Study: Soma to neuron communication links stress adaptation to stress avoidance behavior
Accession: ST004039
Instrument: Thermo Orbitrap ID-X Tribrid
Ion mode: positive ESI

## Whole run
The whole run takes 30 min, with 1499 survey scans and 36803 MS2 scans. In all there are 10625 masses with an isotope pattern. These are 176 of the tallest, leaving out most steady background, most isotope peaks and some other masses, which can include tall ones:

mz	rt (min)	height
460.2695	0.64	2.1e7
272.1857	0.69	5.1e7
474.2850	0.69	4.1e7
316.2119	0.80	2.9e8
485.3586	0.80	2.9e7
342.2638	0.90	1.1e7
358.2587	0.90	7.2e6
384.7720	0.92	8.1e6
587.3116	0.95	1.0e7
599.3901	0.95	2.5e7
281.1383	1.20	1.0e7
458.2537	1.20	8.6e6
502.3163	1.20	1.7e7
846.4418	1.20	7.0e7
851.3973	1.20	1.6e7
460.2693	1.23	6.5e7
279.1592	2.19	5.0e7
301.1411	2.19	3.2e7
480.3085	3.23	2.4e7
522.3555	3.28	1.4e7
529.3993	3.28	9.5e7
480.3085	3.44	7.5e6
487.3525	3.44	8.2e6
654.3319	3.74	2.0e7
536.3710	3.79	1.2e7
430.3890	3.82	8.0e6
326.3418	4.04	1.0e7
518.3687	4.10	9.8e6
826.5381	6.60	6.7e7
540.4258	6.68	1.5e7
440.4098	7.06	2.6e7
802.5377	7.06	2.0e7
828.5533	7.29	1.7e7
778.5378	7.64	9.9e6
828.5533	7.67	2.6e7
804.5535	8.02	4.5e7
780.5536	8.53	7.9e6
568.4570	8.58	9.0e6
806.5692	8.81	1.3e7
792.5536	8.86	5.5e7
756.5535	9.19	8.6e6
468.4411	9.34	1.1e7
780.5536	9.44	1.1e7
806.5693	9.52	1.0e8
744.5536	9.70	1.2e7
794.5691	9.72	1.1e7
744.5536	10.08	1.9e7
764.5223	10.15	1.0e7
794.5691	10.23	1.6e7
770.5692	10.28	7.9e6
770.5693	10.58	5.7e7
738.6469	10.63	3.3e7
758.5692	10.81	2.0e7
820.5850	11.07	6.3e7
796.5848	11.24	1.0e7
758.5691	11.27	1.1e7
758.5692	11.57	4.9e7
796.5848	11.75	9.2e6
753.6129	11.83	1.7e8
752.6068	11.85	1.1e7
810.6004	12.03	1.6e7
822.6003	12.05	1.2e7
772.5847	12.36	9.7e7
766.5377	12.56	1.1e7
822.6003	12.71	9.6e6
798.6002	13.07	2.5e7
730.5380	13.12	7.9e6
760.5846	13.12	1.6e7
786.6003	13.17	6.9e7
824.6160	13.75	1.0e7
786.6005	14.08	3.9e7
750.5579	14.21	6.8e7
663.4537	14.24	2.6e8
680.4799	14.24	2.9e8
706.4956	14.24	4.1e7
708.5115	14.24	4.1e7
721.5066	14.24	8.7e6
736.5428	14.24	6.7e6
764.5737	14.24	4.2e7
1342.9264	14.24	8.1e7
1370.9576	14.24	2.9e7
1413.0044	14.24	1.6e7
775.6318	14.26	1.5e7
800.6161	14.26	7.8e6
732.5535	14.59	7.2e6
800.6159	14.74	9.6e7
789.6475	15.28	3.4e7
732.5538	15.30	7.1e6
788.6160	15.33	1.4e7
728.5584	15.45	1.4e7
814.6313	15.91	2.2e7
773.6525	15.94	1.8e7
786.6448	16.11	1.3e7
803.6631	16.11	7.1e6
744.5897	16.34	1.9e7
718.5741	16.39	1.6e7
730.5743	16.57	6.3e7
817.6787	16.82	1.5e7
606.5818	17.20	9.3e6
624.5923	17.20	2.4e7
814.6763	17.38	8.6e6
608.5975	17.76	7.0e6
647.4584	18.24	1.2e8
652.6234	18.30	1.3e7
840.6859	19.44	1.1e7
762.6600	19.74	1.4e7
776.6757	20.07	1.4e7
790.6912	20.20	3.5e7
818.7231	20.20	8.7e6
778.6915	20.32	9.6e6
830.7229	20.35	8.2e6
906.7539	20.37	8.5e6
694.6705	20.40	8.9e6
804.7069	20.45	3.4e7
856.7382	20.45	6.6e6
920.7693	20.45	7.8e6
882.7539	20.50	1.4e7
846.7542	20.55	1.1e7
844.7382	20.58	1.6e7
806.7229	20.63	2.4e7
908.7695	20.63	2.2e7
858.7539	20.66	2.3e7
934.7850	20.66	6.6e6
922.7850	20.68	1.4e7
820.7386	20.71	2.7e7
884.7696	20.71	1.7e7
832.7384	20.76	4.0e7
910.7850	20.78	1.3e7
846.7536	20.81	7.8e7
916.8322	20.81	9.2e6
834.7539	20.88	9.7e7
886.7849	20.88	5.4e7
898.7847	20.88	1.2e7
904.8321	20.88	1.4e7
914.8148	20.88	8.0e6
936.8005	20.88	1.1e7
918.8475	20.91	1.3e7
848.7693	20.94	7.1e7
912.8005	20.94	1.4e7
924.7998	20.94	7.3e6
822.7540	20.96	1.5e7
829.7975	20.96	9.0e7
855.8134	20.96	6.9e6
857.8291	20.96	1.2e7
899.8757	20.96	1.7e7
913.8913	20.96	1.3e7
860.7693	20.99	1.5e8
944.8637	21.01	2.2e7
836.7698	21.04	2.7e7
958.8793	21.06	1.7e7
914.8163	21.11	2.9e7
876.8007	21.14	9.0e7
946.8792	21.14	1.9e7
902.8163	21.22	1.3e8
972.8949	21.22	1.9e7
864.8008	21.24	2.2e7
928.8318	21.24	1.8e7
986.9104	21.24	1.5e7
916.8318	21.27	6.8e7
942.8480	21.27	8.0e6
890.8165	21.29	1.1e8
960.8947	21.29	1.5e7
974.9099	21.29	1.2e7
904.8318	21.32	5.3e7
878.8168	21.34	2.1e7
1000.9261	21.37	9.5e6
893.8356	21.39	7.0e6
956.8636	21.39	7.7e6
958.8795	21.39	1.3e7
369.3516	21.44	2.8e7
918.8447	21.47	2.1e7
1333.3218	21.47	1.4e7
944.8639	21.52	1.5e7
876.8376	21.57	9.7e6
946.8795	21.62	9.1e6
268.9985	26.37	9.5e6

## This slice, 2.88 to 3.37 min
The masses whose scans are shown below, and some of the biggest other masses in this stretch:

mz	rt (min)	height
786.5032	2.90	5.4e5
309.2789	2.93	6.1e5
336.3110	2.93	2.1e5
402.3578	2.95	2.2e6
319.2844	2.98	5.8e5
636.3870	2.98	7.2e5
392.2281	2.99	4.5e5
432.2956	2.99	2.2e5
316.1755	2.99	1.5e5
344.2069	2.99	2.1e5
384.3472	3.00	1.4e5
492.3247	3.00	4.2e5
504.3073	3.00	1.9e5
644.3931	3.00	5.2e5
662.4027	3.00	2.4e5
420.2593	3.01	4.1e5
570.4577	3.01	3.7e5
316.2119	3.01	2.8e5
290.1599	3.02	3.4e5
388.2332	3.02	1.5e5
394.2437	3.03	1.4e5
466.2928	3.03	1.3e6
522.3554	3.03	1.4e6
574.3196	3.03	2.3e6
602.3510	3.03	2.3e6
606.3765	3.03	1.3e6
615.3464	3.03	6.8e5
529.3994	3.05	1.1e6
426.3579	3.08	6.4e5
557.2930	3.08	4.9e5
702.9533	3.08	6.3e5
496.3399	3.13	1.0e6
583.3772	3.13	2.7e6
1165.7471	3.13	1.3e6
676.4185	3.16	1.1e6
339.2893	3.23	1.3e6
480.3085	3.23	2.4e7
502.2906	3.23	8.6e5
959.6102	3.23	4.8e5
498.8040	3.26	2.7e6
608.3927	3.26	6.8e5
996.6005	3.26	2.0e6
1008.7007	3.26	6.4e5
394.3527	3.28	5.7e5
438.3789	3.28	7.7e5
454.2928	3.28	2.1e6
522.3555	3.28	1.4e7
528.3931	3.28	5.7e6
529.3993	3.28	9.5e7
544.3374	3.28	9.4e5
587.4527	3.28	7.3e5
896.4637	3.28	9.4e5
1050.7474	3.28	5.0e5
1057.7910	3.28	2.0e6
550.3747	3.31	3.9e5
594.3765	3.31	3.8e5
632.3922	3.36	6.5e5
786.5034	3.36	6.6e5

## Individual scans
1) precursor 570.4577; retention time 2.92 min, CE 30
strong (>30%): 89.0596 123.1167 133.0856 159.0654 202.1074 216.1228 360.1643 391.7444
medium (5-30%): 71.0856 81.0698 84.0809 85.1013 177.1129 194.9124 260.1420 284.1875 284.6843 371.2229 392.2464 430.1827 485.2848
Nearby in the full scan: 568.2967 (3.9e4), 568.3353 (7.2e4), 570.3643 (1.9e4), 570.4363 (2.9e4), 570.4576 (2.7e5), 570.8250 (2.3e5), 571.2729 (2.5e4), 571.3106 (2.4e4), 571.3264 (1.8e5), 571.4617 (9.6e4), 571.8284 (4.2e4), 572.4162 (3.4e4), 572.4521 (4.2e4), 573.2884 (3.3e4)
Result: Composition C29H64NO9+; not identified further. Likely class: Organooxygen compounds. A better scan would help confirm this. The spectrum may be mixed.

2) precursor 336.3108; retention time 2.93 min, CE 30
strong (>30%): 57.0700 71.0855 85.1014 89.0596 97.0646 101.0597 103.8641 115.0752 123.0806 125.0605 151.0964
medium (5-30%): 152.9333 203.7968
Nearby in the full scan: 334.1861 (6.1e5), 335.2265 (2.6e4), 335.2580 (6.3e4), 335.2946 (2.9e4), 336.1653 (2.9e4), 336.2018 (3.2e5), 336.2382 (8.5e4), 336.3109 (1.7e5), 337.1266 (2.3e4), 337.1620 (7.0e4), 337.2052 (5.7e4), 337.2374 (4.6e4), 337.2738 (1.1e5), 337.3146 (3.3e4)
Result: [M+NH4]+ of C18H38O4; a weak lead is Triethylene Glycol Monododecyl Ether, CCCCCCCCCCCCOCCOCCOCCO or something close to it. Likely class: Organooxygen compounds. The spectrum may be mixed.

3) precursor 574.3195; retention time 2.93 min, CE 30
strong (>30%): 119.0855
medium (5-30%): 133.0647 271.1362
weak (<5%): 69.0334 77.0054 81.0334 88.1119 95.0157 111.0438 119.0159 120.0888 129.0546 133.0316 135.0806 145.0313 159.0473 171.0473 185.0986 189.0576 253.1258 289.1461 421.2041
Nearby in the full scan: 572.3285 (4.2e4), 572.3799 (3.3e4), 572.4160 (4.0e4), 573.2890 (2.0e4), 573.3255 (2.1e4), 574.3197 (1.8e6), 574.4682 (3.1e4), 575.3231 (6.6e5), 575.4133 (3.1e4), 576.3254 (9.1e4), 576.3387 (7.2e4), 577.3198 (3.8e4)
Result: The ion is best explained as C32H48NO6S+.

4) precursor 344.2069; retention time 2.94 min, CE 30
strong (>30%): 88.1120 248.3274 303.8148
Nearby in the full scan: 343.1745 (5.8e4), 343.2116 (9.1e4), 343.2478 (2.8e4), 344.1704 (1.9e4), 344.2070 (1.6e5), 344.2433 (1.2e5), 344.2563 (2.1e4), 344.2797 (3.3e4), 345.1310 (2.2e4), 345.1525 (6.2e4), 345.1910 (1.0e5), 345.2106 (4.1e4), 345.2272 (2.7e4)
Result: Best ion formula, uncertain: C17H30NO6+. Another ion of the same compound would help confirm this. The spectrum may be mixed.

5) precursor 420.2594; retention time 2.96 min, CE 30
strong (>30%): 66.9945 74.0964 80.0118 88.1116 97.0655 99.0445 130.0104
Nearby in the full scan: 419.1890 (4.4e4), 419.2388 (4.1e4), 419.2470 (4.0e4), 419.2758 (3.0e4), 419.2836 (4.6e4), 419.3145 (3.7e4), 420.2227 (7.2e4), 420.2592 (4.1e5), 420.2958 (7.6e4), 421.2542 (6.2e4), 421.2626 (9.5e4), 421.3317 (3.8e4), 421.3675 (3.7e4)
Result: Best ion formula, uncertain: C20H38NO8+. A better scan would help confirm this.

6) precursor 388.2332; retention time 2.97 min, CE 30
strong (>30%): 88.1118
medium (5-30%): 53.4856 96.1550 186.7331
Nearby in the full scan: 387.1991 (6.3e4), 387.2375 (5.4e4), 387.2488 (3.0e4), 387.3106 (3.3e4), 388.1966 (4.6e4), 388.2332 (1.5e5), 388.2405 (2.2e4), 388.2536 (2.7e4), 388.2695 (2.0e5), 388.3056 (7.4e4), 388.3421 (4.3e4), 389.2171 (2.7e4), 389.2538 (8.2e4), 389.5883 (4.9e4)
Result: Best ion formula, uncertain: C19H34NO7+. Another ion of the same compound would help confirm this. The spectrum may be mixed.

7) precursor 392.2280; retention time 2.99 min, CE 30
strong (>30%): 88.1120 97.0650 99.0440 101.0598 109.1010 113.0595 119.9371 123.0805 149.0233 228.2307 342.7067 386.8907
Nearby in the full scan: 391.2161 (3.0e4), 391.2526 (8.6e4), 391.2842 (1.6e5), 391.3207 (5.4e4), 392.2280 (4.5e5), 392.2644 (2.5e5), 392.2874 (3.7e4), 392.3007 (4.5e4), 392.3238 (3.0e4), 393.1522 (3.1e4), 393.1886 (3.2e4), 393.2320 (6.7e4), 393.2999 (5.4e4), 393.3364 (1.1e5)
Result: Best ion formula, uncertain: C18H34NO8+. A better scan would help confirm this.

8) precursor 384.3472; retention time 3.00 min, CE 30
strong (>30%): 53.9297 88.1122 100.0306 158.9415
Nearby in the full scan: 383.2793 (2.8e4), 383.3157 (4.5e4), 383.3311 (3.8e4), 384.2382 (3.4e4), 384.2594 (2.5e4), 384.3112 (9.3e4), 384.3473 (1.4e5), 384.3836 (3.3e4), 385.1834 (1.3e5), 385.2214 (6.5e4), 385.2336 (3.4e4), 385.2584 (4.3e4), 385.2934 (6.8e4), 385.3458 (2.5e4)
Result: Best ion formula, uncertain: C23H46NO3+. The spectrum may be mixed.

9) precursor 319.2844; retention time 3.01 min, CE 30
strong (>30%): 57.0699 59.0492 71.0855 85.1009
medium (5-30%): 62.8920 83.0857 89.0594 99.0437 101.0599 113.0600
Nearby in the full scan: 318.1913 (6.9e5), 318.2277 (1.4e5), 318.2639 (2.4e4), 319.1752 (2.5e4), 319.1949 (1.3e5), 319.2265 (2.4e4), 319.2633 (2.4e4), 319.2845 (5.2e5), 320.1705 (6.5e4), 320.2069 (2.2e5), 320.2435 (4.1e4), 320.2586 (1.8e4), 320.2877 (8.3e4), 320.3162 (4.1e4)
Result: Appears at about the same time as scan 2, and together they fit one molecule, C18H38O4, as [M+NH4]+ there and [M+H]+ here. So this ion is probably C18H39O4+.

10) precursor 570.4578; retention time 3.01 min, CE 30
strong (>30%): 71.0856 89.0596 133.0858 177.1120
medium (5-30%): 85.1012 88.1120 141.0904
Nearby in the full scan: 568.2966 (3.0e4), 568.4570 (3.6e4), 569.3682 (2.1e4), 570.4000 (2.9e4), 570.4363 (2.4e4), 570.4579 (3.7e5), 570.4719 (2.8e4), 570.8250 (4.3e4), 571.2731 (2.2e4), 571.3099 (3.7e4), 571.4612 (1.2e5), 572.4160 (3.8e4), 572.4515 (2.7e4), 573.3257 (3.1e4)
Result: C29H64NO9+; most likely C29H60O9 as [M+NH4]+. No structure assigned. Likely class: Organooxygen compounds.
Chance of each structure for C29H60O9 [M+NH4]+: 0.12 CCCCCCCCCCCCCOCCOCCOCCOCCOCCOCCOCCOCCO | 0.10 CCCCCCCCCCCC(C)OCCOCCOCCOCCOCCOCCOCCOCCO | 0.05 CCCCCCCCCCOCCOCCOCCOCCOCCOCCOCCOCCOC(C)C | 0.03 CC(C)CCCCCCCCCCOCCOCCOCCOCCOCCOCCOCCOCCO | 0.70 other

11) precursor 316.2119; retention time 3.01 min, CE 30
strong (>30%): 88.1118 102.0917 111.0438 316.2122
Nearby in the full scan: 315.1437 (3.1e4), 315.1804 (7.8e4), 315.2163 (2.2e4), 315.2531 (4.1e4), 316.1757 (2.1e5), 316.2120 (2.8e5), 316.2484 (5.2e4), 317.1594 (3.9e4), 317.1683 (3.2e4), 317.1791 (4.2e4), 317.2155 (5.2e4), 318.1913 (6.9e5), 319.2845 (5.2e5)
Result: Best ion formula, uncertain: C16H30NO5+. The spectrum may be mixed.

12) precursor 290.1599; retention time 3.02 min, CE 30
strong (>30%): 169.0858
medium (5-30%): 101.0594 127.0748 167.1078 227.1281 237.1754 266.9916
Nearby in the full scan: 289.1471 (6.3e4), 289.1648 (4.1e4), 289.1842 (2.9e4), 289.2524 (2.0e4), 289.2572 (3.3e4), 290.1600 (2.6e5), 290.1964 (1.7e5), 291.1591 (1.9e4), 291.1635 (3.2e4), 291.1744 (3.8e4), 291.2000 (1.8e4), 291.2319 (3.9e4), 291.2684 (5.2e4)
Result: C13H24NO6+; most likely C13H20O6 as [M+NH4]+. No structure assigned.

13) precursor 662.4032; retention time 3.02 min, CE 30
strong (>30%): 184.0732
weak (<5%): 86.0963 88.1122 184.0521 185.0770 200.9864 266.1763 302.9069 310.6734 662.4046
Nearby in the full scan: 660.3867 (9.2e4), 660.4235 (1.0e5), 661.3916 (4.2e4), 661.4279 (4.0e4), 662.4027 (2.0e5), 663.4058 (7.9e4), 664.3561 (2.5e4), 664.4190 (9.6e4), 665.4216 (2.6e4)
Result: C33H61NO10P+; most likely C33H60NO10P as [M+H]+. No structure assigned. Likely class: Glycerophospholipids.

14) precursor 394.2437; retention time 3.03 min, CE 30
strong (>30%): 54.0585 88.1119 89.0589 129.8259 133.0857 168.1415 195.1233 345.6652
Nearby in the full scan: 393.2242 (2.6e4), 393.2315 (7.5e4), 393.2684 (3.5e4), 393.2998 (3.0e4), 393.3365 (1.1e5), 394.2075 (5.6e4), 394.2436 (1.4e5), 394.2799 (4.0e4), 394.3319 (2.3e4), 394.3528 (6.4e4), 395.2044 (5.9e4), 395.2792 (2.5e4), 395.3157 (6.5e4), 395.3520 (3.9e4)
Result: Best ion formula, uncertain: C18H36NO8+. Another ion of the same compound would help confirm this. The spectrum may be mixed.

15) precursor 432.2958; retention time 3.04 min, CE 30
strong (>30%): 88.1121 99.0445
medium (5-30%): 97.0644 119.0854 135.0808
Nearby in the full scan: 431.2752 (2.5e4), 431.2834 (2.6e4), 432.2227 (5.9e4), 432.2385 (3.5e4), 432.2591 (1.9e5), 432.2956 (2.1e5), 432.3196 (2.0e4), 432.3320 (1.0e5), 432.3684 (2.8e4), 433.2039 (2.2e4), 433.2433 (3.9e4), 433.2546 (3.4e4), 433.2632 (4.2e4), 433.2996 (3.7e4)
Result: Best ion formula, uncertain: C22H42NO7+. A better scan would help confirm this. The spectrum may be mixed.

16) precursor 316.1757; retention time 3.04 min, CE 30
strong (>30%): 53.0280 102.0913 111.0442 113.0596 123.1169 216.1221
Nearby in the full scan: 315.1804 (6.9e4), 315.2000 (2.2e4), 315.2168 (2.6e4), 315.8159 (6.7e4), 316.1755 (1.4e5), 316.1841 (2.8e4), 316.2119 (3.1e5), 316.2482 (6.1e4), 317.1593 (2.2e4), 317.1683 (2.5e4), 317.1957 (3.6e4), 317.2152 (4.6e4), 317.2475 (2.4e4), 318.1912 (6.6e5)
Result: Best ion formula, uncertain: C15H26NO6+. The spectrum may be mixed.

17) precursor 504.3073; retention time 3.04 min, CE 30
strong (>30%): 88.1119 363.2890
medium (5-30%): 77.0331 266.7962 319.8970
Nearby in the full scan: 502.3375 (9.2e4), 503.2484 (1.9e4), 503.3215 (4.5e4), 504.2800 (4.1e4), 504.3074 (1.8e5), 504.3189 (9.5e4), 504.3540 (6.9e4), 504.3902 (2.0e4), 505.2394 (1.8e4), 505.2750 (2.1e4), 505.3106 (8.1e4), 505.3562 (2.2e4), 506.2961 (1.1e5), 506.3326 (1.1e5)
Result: C25H47NO7P+; most likely C25H46NO7P as [M+H]+. No structure assigned. A better scan would help confirm this. The spectrum may be mixed.

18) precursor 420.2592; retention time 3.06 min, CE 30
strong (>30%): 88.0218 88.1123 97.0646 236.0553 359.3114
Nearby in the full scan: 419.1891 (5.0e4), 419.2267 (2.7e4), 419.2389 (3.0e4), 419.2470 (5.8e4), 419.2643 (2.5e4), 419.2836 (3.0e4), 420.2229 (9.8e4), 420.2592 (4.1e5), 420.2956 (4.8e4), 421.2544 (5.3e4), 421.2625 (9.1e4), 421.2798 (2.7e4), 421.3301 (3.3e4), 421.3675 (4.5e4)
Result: Best ion formula, uncertain: C20H38NO8+. A better scan would help confirm this. Much of the strong signal is not assigned to this ion.

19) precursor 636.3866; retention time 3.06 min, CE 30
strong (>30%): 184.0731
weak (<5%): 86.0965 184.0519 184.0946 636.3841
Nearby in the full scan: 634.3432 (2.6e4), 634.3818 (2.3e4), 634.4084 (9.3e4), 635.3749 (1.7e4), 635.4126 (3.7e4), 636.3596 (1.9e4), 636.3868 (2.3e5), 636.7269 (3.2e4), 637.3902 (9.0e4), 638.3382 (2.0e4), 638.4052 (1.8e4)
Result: Best ion formula, uncertain: C31H59NO10P+.

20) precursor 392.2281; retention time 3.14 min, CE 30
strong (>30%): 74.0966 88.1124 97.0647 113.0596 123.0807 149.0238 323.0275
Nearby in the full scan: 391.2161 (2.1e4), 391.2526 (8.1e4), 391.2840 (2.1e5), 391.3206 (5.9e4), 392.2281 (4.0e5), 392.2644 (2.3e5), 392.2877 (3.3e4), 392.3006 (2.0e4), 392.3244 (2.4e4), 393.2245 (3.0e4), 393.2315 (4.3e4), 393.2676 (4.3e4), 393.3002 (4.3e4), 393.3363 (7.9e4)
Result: Best ion formula, uncertain: C18H34NO8+. A better scan would help confirm this.

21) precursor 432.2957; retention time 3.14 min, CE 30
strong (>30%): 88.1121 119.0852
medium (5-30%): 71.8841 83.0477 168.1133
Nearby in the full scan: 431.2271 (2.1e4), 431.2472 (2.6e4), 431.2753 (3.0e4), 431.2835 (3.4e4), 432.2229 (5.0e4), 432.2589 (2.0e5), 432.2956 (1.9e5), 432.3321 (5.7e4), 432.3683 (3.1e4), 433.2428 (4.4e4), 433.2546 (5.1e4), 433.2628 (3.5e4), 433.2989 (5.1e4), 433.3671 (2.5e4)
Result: Best ion formula, uncertain: C22H42NO7+. A better scan would help confirm this. The spectrum may be mixed.

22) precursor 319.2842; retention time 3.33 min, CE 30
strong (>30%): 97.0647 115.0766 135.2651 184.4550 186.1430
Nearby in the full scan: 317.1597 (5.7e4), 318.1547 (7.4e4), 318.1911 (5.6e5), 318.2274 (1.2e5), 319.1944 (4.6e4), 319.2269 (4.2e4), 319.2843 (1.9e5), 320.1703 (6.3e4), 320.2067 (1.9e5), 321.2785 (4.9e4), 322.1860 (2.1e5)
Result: This mass peaks at the same time as that of scan 2, and the two masses fit one molecule, C18H38O4, as [M+NH4]+ there and [M+H]+ here. The ion is then C18H39O4+.

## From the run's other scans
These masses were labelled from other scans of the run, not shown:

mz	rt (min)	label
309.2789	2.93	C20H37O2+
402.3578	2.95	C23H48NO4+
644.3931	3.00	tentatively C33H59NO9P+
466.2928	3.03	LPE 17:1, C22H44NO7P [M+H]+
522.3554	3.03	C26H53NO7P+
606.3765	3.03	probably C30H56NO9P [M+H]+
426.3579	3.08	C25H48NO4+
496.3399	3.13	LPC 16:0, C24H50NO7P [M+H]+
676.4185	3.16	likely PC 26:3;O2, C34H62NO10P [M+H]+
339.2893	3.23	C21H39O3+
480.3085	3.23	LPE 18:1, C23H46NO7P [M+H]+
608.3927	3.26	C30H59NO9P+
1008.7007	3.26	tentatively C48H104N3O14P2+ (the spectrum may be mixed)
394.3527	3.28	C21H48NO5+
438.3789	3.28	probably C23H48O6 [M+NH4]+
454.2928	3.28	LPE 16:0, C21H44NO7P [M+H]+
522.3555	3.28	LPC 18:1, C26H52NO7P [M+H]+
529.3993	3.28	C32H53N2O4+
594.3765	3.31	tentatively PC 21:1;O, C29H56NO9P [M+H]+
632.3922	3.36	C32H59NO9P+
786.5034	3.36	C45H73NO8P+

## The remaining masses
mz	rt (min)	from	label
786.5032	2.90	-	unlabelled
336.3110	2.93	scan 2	tentatively Triethylene Glycol Monododecyl Ether or an isomer, C18H38O4 [M+NH4]+ (the spectrum may be mixed), usually a lab contaminant
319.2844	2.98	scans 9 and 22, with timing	probably [M+H]+ of the molecule that gives 336.3110 (tentatively Triethylene Glycol Monododecyl Ether or an isomer), usually a lab contaminant
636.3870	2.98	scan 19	tentatively C31H59NO10P+
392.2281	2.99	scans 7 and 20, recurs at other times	tentatively C18H34NO8+ (perhaps background, or a peak's tail)
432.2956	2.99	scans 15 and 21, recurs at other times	tentatively C22H42NO7+ (the spectrum may be mixed) (perhaps background, or a peak's tail)
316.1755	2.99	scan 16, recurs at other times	tentatively C15H26NO6+ (the spectrum may be mixed) (perhaps background, or a peak's tail)
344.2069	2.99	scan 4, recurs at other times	tentatively C17H30NO6+ (the spectrum may be mixed) (perhaps background, or a peak's tail)
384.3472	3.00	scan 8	tentatively C23H46NO3+ (the spectrum may be mixed)
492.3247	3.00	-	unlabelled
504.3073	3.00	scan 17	probably C25H46NO7P [M+H]+ (the spectrum may be mixed)
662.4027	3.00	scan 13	probably C33H60NO10P [M+H]+
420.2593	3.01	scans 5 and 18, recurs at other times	tentatively C20H38NO8+ (perhaps background, or a peak's tail)
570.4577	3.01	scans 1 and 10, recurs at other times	probably C29H60O9 [M+NH4]+ (perhaps background, or a peak's tail)
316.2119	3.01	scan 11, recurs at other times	tentatively C16H30NO5+ (the spectrum may be mixed) (perhaps background, or a peak's tail)
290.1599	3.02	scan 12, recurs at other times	probably C13H20O6 [M+NH4]+ (perhaps background, or a peak's tail)
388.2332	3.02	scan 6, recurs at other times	tentatively C19H34NO7+ (the spectrum may be mixed) (perhaps background, or a peak's tail)
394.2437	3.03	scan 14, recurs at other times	tentatively C18H36NO8+ (the spectrum may be mixed) (perhaps background, or a peak's tail)
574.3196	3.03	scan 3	C32H48NO6S+
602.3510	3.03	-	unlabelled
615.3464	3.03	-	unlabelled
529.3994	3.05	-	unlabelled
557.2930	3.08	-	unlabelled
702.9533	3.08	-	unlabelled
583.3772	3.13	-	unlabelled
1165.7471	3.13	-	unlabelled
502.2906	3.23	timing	probably [M+Na]+ of the molecule that gives 480.3085 (LPE 18:1)
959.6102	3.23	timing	probably [2M+H]+ of the molecule that gives 480.3085 (LPE 18:1)
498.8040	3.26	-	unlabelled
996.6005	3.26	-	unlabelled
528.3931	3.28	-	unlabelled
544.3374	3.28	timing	probably [M+Na]+ of the molecule that gives 522.3555 (LPC 18:1)
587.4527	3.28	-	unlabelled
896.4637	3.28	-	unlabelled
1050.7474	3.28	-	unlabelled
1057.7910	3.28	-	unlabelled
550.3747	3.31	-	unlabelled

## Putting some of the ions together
- At 2.93 min, 2 masses probably come from one molecule, tentatively Triethylene Glycol Monododecyl Ether or an isomer (C18H38O4), usually a lab contaminant: 336.3110 [M+NH4]+ and 319.2844 [M+H]+.
- At 3.23 min, 3 masses probably come from one molecule, LPE 18:1 (C23H46NO7P): 480.3085 [M+H]+, 502.2906 [M+Na]+ and 959.6102 [2M+H]+.
- At 3.28 min, 2 masses probably come from one molecule, LPC 18:1 (C26H52NO7P): 522.3555 [M+H]+ and 544.3374 [M+Na]+.